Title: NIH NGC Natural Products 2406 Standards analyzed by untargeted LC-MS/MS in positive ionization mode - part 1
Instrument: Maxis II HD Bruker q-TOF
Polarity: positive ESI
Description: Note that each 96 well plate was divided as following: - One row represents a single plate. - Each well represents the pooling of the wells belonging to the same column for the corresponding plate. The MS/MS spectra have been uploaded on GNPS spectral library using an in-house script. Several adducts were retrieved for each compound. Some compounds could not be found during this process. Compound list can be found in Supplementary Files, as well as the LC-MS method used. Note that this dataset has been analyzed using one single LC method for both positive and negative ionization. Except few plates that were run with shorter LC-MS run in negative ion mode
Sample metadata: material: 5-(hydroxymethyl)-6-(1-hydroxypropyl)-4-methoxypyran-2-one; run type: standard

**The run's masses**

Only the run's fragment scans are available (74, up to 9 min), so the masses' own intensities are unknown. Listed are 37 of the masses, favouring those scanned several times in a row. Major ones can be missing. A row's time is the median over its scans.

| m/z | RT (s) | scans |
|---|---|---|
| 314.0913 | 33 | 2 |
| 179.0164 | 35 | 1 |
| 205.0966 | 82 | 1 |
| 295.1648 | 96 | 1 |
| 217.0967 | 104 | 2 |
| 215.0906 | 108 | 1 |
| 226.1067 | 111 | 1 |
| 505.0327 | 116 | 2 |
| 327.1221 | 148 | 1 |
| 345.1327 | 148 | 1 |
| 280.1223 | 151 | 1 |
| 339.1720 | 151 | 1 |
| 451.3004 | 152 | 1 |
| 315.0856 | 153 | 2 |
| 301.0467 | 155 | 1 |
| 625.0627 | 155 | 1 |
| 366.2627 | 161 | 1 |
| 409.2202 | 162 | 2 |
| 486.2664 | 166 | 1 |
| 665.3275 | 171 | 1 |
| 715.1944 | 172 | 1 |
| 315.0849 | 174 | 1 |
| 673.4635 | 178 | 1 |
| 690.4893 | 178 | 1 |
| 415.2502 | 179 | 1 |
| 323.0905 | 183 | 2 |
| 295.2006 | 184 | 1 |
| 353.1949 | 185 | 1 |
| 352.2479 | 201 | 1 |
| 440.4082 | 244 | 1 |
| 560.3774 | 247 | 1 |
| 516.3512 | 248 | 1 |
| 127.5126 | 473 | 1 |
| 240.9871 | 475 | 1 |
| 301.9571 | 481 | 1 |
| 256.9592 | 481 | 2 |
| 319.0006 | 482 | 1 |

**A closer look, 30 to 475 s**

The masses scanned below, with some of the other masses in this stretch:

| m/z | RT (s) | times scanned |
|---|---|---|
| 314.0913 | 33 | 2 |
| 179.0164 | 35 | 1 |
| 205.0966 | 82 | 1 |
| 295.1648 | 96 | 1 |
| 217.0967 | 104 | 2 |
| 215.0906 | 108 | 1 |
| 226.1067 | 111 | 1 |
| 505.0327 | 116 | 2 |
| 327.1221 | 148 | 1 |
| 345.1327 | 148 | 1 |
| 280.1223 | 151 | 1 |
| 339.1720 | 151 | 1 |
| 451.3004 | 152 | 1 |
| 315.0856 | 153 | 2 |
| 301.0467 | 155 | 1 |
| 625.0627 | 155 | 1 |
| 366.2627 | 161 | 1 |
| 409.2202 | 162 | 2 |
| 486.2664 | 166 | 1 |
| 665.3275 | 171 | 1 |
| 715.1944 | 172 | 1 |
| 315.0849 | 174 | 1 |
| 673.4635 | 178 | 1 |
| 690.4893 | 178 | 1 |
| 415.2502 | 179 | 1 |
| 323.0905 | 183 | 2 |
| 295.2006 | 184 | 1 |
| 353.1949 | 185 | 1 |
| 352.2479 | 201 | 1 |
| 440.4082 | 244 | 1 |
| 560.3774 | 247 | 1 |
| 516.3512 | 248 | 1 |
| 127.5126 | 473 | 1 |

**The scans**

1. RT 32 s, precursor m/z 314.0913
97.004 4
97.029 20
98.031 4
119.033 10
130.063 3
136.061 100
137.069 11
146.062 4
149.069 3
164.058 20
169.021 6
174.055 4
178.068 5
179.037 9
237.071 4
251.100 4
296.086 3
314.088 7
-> Tentatively 5'-Deoxy-5'-(methylsulfinyl)adenosine, C[S+]([O-])CC1OC(n2cnc3c(N)ncnc32)C(O)C1O (C11H15N5O4S, [M+H]+).
Structure candidates for C11H15N5O4S [M+H]+, most likely first:
  5'-Deoxy-5'-(methylsulfinyl)adenosine, C[S+]([O-])CC1OC(n2cnc3c(N)ncnc32)C(O)C1O, p=0.68
  something else, p=0.32

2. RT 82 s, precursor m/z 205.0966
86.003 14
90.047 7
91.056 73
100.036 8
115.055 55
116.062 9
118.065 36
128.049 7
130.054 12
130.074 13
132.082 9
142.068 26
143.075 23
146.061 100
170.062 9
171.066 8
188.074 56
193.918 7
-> [M+H]+ of C11H12N2O2, probably Tryptophan, NC(Cc1c[nH]c2ccccc12)C(=O)O.
Structure candidates for C11H12N2O2 [M+H]+, most likely first:
  Tryptophan, NC(Cc1c[nH]c2ccccc12)C(=O)O, p=0.81
  something else, p=0.19

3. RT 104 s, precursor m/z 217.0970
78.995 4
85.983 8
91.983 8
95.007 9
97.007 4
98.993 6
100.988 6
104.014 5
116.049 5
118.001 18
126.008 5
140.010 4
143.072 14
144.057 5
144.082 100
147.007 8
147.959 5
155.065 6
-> Best ion formula, uncertain: C12H13N2O2+.

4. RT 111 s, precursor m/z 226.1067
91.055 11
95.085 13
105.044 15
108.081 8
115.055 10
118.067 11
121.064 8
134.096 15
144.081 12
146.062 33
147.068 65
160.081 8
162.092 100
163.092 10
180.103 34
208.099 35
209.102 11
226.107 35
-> Best ion formula, uncertain: C11H16NO4+.

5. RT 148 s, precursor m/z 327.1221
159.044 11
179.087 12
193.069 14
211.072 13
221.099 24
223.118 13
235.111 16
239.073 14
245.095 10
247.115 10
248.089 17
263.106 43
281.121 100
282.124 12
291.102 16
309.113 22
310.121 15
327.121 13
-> Best ion formula, uncertain: C19H19O5+.

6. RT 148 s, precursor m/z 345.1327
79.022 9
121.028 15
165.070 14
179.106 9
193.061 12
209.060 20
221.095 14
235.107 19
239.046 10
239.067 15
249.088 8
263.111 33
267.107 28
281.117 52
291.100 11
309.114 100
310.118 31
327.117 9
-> Ion C19H21O6+, likely [M+H]+ of C19H20O6; structure open.
Structure candidates for C19H20O6 [M+H]+, most likely first:
  CC1CC(=O)C2=C(C1)CC(O)C1(O)C2C(=O)c2cccc(O)c2C1O, p=0.14
  something else, p=0.86

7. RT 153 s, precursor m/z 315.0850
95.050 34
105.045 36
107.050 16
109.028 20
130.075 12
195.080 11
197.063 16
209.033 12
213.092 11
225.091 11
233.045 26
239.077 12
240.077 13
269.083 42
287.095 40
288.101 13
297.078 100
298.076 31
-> Best ion formula, uncertain: C17H15O6+.
Structure candidates for C17H14O6 [M+H]+, most likely first:
  Aflatoxicol B, COc1cc2c(c3oc(=O)c4c(c13)CCC4O)C1C=COC1O2, p=0.14
  something else, p=0.86

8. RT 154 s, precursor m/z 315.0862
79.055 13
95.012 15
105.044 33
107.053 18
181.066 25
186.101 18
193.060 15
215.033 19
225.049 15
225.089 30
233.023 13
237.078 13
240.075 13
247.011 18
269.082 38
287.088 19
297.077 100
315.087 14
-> Composition C17H15O6+; not identified further.
Structure candidates for C17H14O6 [M+H]+, most likely first:
  Aflatoxicol B, COc1cc2c(c3oc(=O)c4c(c13)CCC4O)C1C=COC1O2, p=0.14
  something else, p=0.86

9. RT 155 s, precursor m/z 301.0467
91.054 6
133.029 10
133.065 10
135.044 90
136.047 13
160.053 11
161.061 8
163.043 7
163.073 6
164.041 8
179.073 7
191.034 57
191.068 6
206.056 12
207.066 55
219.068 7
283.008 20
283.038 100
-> Reads as metal adduct ion.

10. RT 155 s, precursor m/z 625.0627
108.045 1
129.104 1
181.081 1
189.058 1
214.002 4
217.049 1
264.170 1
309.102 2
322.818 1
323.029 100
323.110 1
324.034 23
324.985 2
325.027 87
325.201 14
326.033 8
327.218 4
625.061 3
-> Best ion formula, uncertain: C30H18NaO14+. Another ion of the same compound would help confirm this.

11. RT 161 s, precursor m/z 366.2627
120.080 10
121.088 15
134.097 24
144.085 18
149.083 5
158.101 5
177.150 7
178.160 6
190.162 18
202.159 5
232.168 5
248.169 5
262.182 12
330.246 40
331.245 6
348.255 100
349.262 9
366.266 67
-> Best ion formula, uncertain: C21H36NO4+.

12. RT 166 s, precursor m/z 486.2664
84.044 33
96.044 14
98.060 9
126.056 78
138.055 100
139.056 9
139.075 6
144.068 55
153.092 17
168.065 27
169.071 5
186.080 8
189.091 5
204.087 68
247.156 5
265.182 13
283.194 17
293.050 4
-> Ion C24H40NO9+, likely [M+H]+ of C24H39NO9; structure open.

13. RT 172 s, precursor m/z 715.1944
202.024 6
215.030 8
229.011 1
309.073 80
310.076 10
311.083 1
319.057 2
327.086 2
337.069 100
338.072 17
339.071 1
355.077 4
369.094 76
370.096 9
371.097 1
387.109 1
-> Composition C36H36NaO14+; not identified further.

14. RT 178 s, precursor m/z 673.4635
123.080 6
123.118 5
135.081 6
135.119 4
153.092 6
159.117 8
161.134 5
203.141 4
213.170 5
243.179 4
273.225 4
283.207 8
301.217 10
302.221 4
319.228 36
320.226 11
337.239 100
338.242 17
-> Best ion formula, uncertain: C40H65O8+.

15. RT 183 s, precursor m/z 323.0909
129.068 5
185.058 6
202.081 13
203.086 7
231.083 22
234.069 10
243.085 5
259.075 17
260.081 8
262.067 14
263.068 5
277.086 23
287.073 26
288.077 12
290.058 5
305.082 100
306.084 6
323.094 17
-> Ion C19H15O5+, likely [M+H]+ of C19H14O5; structure open.
Structure candidates for C19H14O5 [M+H]+, most likely first:
  Tetrangomycin, CC1(O)CC(=O)c2c(ccc3c2C(=O)c2cccc(O)c2C3=O)C1, p=0.31
  something else, p=0.69

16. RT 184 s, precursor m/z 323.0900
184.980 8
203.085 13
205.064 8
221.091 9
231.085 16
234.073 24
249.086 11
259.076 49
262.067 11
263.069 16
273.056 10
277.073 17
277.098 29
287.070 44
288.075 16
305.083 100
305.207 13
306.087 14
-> Ion C19H15O5+, likely [M+H]+ of C19H14O5; structure open.
Structure candidates for C19H14O5 [M+H]+, most likely first:
  Tetrangomycin, CC1(O)CC(=O)c2c(ccc3c2C(=O)c2cccc(O)c2C3=O)C1, p=0.23
  O=C1c2ccc3c(c2C(=O)c2cccc(O)c21)C(=O)CC(CO)C3, p=0.05
  something else, p=0.72

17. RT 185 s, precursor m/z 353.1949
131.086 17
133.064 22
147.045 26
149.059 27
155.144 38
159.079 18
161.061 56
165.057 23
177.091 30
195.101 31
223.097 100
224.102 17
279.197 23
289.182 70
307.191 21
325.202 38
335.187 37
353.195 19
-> Composition C19H29O6+; not identified further.

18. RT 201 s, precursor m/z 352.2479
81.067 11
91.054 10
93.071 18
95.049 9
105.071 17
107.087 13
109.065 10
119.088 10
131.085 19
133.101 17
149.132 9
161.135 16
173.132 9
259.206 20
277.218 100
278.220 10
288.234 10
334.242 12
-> Composition C20H34NO4+; not identified further.

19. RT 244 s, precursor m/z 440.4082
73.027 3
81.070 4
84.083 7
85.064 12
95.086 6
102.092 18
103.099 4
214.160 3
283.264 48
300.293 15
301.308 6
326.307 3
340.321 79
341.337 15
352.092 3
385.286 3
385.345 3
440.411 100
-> Ion C27H54NO3+, likely [M+H]+ of C27H53NO3; structure open.
Structure candidates for C27H53NO3 [M+H]+, most likely first:
  CCCCCCCCCCCCCCCC(=O)OCCN1C(C)(C)CC(O)CC1(C)C (in silico), p=0.20
  something else, p=0.80

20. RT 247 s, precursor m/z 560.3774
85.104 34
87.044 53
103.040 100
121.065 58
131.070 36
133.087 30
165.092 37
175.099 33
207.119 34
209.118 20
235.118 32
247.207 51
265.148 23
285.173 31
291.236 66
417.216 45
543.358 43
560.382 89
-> Composition C29H54NO9+; not identified further.

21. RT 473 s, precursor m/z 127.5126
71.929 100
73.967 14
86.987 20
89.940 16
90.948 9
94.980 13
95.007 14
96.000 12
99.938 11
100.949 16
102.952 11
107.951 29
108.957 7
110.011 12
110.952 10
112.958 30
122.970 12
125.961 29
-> Reads as inorganic or metal-containing ion. This scan alone may not settle the call.

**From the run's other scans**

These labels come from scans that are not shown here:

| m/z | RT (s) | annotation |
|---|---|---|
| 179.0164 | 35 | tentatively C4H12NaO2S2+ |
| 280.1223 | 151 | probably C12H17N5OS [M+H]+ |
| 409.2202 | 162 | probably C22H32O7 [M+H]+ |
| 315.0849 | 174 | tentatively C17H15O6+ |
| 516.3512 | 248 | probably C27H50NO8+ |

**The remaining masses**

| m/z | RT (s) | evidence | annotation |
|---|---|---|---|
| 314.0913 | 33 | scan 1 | tentatively 5'-Deoxy-5'-(methylsulfinyl)adenosine, C11H15N5O4S [M+H]+ |
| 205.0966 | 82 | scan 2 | likely Tryptophan, C11H12N2O2 [M+H]+ |
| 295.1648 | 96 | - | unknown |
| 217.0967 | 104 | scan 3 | tentatively C12H13N2O2+ |
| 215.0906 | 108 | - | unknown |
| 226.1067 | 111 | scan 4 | tentatively C11H16NO4+ |
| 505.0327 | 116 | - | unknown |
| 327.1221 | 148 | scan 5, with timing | probably [M+H-H2O]+ of the molecule that gives 345.1327 (C19H20O6) |
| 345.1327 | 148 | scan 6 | probably C19H20O6 [M+H]+ |
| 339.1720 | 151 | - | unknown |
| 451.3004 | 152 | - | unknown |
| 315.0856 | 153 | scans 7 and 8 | tentatively C17H15O6+ |
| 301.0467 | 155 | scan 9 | probably a metal adduct ion |
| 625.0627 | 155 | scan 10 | tentatively C30H18NaO14+ |
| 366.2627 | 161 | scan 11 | tentatively C21H36NO4+ |
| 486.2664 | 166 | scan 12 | probably C24H39NO9 [M+H]+ |
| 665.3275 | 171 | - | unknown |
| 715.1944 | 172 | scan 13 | C36H36NaO14+ |
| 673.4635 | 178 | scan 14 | tentatively C40H65O8+ |
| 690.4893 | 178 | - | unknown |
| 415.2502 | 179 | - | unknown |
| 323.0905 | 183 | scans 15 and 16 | probably C19H14O5 [M+H]+ |
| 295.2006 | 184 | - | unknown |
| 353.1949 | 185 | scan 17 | C19H29O6+ |
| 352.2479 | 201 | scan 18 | C20H34NO4+ |
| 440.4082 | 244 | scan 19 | probably C27H53NO3 [M+H]+ |
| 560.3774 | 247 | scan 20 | C29H54NO9+ |
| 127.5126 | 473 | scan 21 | probably an inorganic or metal-containing ion |

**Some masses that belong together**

- At 148 s, 2 masses probably come from one molecule, C19H20O6: 345.1327 [M+H]+ and 327.1221 [M+H-H2O]+.